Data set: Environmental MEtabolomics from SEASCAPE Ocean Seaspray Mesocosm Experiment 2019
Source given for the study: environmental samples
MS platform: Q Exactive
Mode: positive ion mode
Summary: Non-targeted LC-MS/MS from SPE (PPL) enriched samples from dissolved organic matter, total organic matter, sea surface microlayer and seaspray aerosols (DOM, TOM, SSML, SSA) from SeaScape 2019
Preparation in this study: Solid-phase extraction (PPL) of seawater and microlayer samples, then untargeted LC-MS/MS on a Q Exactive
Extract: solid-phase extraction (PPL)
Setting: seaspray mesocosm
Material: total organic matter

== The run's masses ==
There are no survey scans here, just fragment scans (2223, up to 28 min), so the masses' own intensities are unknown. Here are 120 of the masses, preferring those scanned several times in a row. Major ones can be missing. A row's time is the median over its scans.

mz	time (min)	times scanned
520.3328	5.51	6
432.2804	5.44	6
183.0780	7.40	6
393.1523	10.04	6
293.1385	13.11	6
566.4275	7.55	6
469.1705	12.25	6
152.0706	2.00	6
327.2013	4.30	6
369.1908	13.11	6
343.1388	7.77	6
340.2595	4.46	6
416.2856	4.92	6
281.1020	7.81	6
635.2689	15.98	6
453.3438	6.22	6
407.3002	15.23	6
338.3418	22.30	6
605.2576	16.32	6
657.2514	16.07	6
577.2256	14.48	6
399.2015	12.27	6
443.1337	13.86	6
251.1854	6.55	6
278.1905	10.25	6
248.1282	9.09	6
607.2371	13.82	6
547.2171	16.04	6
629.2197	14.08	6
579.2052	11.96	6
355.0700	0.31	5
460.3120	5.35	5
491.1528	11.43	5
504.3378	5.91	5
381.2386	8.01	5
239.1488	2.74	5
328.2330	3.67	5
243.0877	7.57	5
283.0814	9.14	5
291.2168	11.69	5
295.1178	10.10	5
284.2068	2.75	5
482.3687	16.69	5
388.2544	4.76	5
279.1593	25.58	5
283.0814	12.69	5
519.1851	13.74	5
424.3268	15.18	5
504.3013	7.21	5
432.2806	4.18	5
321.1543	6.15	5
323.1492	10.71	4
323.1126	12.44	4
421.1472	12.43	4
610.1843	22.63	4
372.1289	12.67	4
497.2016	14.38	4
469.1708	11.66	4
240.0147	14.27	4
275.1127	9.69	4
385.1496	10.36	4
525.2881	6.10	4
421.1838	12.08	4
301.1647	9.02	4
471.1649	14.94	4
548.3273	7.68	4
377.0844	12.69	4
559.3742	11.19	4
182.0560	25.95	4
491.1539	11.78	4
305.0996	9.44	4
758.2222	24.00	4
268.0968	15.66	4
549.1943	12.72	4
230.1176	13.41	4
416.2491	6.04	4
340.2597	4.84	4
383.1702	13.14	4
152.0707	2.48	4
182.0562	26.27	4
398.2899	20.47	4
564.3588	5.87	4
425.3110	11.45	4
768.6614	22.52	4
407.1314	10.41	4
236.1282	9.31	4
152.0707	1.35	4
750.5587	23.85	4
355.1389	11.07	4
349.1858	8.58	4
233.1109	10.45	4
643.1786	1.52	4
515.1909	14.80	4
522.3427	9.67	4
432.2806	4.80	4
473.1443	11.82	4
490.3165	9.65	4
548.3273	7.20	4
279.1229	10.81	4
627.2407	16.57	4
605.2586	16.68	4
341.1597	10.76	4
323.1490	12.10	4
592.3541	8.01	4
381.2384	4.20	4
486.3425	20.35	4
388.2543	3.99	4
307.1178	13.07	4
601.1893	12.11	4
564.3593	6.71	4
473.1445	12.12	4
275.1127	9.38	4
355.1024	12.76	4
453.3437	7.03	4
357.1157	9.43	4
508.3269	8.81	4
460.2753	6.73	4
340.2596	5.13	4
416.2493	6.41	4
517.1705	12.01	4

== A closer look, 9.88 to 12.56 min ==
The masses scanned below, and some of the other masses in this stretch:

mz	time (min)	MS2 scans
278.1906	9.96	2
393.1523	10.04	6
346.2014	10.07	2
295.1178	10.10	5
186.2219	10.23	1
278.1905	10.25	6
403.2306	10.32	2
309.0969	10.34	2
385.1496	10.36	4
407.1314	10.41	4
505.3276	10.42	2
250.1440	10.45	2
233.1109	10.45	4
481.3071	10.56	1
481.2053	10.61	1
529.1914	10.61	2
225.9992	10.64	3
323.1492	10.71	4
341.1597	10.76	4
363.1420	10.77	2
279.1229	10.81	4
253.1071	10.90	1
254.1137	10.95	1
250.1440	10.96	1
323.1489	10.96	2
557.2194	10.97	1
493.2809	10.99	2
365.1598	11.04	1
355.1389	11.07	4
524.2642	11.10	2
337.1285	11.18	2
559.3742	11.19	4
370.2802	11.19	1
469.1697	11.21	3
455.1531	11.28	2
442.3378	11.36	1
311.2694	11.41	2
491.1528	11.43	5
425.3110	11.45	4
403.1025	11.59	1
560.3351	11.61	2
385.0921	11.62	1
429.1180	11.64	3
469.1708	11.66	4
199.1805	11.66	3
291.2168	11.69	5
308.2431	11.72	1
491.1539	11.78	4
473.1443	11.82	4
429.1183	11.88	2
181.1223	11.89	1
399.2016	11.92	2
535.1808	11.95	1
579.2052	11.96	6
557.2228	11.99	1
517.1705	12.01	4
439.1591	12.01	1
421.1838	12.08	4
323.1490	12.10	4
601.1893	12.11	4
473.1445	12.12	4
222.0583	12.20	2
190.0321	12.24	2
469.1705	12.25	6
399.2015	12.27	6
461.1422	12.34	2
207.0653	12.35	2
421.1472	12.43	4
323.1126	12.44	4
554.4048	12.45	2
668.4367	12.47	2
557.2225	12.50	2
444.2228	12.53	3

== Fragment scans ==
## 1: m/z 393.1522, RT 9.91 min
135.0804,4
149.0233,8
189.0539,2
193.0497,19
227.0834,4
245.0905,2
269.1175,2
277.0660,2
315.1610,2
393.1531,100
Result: C18H26NaO8+; most likely C18H26O8 as [M+Na]+. No structure assigned. Class: Benzene and substituted derivatives. This scan alone may not settle the call.

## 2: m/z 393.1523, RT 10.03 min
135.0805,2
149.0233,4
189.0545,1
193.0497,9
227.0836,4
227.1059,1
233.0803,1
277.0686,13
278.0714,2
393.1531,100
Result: Peaks explained: 277.0686 C12H14NaO6+, 193.0497 C10H9O4+. Ion formula probably C18H26NaO8+.

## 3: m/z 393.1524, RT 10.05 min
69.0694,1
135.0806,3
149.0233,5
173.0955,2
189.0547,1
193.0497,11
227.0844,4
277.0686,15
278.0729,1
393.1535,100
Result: C18H26NaO8+; most likely C18H26O8 as [M+Na]+. No structure assigned. Class: Benzene and substituted derivatives. This scan alone may not settle the call.

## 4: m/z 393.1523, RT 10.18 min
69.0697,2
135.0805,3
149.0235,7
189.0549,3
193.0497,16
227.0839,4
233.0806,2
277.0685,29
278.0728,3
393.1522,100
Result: Fragment formulas: 277.0685 C12H14NaO6+, 193.0497 C10H9O4+, 149.0235 C8H5O3+. Ion formula probably C18H26NaO8+.

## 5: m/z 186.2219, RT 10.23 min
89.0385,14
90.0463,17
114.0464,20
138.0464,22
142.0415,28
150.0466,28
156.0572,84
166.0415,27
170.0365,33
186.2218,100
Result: Composition C12H28N+; not identified further. This scan alone may not settle the call.

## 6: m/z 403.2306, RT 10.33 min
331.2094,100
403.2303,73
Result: C18H36NaO8+; most likely C18H36O8 as [M+Na]+. No structure assigned. Class: Carboxylic acids and derivatives. This scan alone may not settle the call.
Chance of each structure for C18H36O8 [M+Na]+:
CCC(C)COCCOCCOCCOCCOCCOCCC(=O)O: 7%
CCCCCOCCOCCOCCOCCOCCOCCC(=O)O: 4%
not listed: 89%

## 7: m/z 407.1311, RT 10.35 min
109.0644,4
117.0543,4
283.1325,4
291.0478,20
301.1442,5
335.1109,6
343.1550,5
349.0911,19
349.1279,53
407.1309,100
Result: Ion formula probably C18H24NaO9+.

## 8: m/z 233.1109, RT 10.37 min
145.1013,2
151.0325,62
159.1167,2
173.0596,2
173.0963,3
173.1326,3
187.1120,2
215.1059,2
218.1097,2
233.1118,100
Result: Tentatively N-Cyclohexyl-1,3-benzothiazol-2-amine, c1ccc2sc(NC3CCCCC3)nc2c1 or a related isomer (C13H16N2S, [M+H]+). This scan alone may not settle the call.
Chance of each structure for C13H16N2S [M+H]+:
N-Cyclohexyl-1,3-benzothiazol-2-amine, c1ccc2sc(NC3CCCCC3)nc2c1: 31%
3-cyclohexyl-1H-benzimidazole-2-thione, S=c1[nH]c2ccccc2n1C1CCCCC1: 3%
not listed: 66%

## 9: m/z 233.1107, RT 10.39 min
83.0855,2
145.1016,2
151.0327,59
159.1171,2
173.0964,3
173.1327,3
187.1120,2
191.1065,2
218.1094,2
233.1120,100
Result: Tentatively N-Cyclohexyl-1,3-benzothiazol-2-amine, c1ccc2sc(NC3CCCCC3)nc2c1 or a related isomer (C13H16N2S, [M+H]+). This scan alone may not settle the call.
Chance of each structure for C13H16N2S [M+H]+:
N-Cyclohexyl-1,3-benzothiazol-2-amine, c1ccc2sc(NC3CCCCC3)nc2c1: 31%
3-cyclohexyl-1H-benzimidazole-2-thione, S=c1[nH]c2ccccc2n1C1CCCCC1: 3%
not listed: 66%

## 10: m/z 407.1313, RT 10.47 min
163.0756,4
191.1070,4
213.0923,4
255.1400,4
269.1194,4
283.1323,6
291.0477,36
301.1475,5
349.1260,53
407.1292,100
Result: Assigned ions: 349.1260 C16H22NaO7+, 291.0477 C12H12NaO7+, 163.0756 C10H11O2+. Ion formula probably C18H24NaO9+.

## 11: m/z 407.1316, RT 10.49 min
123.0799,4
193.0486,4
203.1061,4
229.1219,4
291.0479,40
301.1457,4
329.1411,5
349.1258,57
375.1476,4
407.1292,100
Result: Ion formula probably C18H24NaO9+.

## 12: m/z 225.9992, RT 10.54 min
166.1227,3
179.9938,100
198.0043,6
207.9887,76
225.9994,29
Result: Mass differences fit H2O to 207.9887, CH2O2 to 179.9938. Fragments: 207.9887 C9H6NOS2+, 198.0043 C8H8NOS2+, 179.9938 C8H6NS2+. Likely 2-(1,3-benzothiazol-2-ylsulfanyl)acetic acid, O=C(O)CSc1nc2ccccc2s1 (C9H7NO2S2, [M+H]+). Class: Benzothiazoles.
Chance of each structure for C9H7NO2S2 [M+H]+:
2-(1,3-benzothiazol-2-ylsulfanyl)acetic acid, O=C(O)CSc1nc2ccccc2s1: 79%
not listed: 21%

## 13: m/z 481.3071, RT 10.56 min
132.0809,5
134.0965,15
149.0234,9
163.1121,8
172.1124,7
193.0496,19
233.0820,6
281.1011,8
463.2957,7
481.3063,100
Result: Mass differences fit H2O to 463.2957. By mass alone: 172.1124 C12H14N+, 163.1121 C11H15O+, 134.0965 C9H12N+, 132.0809 C9H10N+.

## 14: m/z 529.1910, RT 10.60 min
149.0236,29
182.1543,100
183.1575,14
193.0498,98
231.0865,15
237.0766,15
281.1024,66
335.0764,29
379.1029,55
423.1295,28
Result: Fragment formulas: 281.1024 C14H17O6+, 193.0498 C10H9O4+. C24H33O13+; most likely C24H32O13 as [M+H]+. No structure assigned.

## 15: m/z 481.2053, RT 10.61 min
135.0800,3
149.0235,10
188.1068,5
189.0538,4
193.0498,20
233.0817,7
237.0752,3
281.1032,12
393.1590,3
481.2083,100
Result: By mass alone: 135.0800 C9H11O+.

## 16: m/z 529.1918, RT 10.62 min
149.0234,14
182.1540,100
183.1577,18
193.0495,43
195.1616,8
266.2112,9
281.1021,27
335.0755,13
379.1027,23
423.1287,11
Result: C24H33O13+; most likely C24H32O13 as [M+H]+. No structure assigned.

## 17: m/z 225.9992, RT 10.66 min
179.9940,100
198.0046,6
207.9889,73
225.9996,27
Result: Mass differences fit H2O to 207.9889, CH2O2 to 179.9940. Fragments: 207.9889 C9H6NOS2+, 198.0046 C8H8NOS2+, 179.9940 C8H6NS2+. Likely 2-(1,3-benzothiazol-2-ylsulfanyl)acetic acid, O=C(O)CSc1nc2ccccc2s1 (C9H7NO2S2, [M+H]+). Class: Benzothiazoles.
Chance of each structure for C9H7NO2S2 [M+H]+:
2-(1,3-benzothiazol-2-ylsulfanyl)acetic acid, O=C(O)CSc1nc2ccccc2s1: 79%
not listed: 21%

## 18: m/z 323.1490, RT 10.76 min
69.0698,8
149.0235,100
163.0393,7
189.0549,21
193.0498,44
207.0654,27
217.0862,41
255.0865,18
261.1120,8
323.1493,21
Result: Mass differences fit C5H8 to 255.0865. Peaks explained: 217.0862 C13H13O3+, 193.0498 C10H9O4+, 149.0235 C8H5O3+. C17H23O6+; most likely C17H22O6 as [M+H]+. No structure assigned. Class: Benzene and substituted derivatives.

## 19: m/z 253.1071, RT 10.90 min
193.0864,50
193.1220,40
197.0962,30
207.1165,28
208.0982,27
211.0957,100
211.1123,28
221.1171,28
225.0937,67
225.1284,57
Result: Mass differences fit C2H2O to 211.0957, C2H4O2 to 193.0864.

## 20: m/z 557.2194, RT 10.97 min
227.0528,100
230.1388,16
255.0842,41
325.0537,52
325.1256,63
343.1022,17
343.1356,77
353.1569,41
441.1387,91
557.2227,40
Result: Fragment formulas: 343.1356 C14H24NaO8+, 325.1256 C14H22NaO7+, 325.0537 C12H14NaO9+, 227.0528 C8H12NaO6+. C24H38NaO13+; most likely C24H38O13 as [M+Na]+. No structure assigned.

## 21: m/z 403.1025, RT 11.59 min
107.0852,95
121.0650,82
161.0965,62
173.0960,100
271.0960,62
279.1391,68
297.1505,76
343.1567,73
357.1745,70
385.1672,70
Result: Assigned ions: 173.0960 C12H13O+, 107.0852 C8H11+. Ion formula probably C20H19O9+.

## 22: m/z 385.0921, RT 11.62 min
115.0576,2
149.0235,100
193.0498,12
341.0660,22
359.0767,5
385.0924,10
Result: Fragments: 341.0660 C18H13O7+, 193.0498 C10H9O4+, 149.0235 C8H5O3+. C20H17O8+; most likely C20H16O8 as [M+H]+. No structure assigned.
Chance of each structure for C20H16O8 [M+H]+:
O=C1OCCOC(=O)c2ccc(cc2)C(=O)OCCOC(=O)c2ccc1cc2: 45%
O=C1OCCOC(=O)c2cccc(c2)C(=O)OCCOC(=O)c2cccc1c2: 9%
O=C1OCCOC(=O)c2ccccc2C(=O)OCCOC(=O)c2ccccc21: 4%
not listed: 42%

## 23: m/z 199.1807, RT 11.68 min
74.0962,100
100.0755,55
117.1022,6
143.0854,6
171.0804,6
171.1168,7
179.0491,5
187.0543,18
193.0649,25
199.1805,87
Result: C11H23N2O+; most likely C11H22N2O as [M+H]+. No structure assigned. Class: Organic carbonic acids and derivatives. This scan alone may not settle the call.
Chance of each structure for C11H22N2O [M+H]+:
3-cyclohexyl-1,1-diethylurea, CCN(CC)C(=O)NC1CCCCC1: 18%
not listed: 82%

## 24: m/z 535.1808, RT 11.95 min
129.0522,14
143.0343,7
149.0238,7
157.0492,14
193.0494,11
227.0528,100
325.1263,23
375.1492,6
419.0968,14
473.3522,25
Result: Assigned product ions: 325.1263 C14H22NaO7+, 227.0528 C8H12NaO6+, 129.0522 C4H10NaO3+. Ion formula probably C24H32NaO12+.

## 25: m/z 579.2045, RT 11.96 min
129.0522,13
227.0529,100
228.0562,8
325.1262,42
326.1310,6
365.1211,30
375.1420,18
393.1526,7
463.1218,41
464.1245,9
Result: C26H36NaO13+; most likely C26H36O13 as [M+Na]+. No structure assigned. This scan alone may not settle the call.

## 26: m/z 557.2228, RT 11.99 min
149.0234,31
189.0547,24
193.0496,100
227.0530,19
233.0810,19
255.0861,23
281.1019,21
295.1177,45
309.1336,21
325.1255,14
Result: Appears at about the same time as scan 25, and together they fit one molecule, C26H36O13, as [M+Na]+ there and [M+H]+ here. The ion is then C26H37O13+.

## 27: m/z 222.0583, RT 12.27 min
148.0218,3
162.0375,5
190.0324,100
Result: Mass differences fit CH4O to 190.0324. Likely methyl 3-(1,3-benzothiazol-2-yl)propanoate, COC(=O)CCc1nc2ccccc2s1 (C11H11NO2S, [M+H]+). Class: Benzothiazoles.
Chance of each structure for C11H11NO2S [M+H]+:
methyl 3-(1,3-benzothiazol-2-yl)propanoate, COC(=O)CCc1nc2ccccc2s1: 72%
not listed: 28%

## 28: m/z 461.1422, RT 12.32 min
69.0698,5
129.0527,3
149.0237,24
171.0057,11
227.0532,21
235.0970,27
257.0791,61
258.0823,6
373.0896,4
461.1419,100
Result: Peaks explained: 257.0791 C13H14NaO4+, 235.0970 C13H15O4+, 227.0532 C8H12NaO6+, 149.0237 C8H5O3+. C21H26NaO10+; most likely C21H26O10 as [M+Na]+. No structure assigned.

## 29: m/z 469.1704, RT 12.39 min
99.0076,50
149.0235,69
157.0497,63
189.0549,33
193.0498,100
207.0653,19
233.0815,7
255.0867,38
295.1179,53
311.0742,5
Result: Assigned product ions: 295.1179 C15H19O6+, 193.0498 C10H9O4+, 157.0497 C7H9O4+, 149.0235 C8H5O3+. C22H29O11+; most likely C22H28O11 as [M+H]+. No structure assigned.

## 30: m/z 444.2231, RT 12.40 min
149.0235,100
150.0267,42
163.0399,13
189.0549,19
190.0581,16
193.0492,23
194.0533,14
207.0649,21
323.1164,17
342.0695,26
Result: Fragment formulas: 207.0649 C11H11O4+, 193.0492 C10H9O4+, 149.0235 C8H5O3+. C21H34NO9+; most likely C21H30O9 as [M+NH4]+. No structure assigned. Class: Benzene and substituted derivatives.

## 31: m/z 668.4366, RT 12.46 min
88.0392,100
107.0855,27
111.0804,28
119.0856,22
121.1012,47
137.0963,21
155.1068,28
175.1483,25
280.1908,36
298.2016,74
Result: Ion formula probably C36H62NO10+.

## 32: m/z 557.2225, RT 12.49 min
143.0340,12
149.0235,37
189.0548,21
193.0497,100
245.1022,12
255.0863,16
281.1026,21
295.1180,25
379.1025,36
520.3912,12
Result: Ion formula probably C26H37O13+.

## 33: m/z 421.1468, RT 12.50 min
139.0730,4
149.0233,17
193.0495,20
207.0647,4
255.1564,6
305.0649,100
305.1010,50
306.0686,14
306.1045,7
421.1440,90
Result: Unassigned.

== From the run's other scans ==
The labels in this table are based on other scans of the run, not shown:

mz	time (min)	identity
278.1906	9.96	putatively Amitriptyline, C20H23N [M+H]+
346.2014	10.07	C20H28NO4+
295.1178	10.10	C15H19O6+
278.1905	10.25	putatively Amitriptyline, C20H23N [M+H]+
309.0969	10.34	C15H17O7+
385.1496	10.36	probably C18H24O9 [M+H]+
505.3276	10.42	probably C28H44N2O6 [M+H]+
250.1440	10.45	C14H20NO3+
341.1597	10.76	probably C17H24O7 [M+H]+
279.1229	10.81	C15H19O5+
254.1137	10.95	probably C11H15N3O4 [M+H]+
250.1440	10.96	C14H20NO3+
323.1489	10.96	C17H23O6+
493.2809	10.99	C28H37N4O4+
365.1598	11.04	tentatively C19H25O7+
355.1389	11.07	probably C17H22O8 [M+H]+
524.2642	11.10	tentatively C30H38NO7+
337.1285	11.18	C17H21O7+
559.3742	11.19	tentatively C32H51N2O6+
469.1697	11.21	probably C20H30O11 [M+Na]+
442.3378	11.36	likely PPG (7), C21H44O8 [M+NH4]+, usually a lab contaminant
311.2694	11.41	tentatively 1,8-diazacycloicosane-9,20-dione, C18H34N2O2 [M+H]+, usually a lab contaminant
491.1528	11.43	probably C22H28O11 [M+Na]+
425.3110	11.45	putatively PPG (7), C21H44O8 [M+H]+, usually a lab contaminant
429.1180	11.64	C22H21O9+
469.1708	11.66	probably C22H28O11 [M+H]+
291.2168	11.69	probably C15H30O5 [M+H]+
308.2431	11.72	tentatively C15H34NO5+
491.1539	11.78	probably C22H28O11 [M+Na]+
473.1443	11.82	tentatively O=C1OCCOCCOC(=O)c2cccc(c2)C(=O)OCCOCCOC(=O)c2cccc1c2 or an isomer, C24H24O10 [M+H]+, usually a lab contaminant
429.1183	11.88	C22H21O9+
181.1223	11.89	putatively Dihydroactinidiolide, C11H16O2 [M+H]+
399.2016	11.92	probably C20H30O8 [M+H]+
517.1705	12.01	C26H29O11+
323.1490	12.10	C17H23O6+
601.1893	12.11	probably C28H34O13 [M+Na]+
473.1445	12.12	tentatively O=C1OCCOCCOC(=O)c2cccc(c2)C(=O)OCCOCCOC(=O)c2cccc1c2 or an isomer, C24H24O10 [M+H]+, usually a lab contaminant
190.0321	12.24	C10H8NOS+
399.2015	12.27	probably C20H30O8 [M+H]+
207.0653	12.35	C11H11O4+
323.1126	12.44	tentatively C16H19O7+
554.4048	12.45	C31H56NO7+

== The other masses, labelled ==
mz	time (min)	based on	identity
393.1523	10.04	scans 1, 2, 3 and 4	probably C18H26O8 [M+Na]+
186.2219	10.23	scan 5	probably C12H28N+
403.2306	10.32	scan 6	probably C18H36O8 [M+Na]+
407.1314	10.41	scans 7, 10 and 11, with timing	probably [M+Na]+ of the molecule that gives 385.1496 (C18H24O9)
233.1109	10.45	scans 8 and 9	tentatively N-Cyclohexyl-1,3-benzothiazol-2-amine or an isomer, C13H16N2S [M+H]+, usually a lab contaminant
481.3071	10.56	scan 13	not assigned
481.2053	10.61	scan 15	not assigned
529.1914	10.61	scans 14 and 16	probably C24H32O13 [M+H]+
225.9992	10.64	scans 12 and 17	likely 2-(1,3-benzothiazol-2-ylsulfanyl)acetic acid, C9H7NO2S2 [M+H]+, usually a lab contaminant
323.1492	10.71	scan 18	probably C17H22O6 [M+H]+
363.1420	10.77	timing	probably [M+Na]+ of the molecule that gives 341.1597 (C17H24O7)
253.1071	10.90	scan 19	not assigned
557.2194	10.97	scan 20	probably C24H38O13 [M+Na]+
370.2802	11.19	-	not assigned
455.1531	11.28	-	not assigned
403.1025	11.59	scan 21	tentatively C20H19O9+
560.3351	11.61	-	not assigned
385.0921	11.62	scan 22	probably C20H16O8 [M+H]+
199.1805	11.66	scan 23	probably C11H22N2O [M+H]+
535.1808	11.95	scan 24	tentatively C24H32NaO12+
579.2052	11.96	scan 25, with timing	probably [M+Na]+ of the molecule that gives 557.2228 (C26H36O13)
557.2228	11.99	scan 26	probably C26H36O13 [M+H]+
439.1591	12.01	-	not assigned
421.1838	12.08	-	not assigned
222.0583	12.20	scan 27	likely methyl 3-(1,3-benzothiazol-2-yl)propanoate, C11H11NO2S [M+H]+
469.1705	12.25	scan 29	probably C22H28O11 [M+H]+
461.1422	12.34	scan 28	probably C21H26O10 [M+Na]+
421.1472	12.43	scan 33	not assigned
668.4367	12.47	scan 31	tentatively C36H62NO10+
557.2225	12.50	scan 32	tentatively C26H37O13+
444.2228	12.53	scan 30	probably C21H30O9 [M+NH4]+

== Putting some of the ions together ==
- At 10.36 min, 2 masses probably come from one molecule, C18H24O9: 385.1496 [M+H]+ and 407.1314 [M+Na]+.
- At 10.76 min, 2 masses probably come from one molecule, C17H24O7: 341.1597 [M+H]+ and 363.1420 [M+Na]+.
- At 11.99 min, 2 masses probably come from one molecule, C26H36O13: 557.2228 [M+H]+ and 579.2052 [M+Na]+.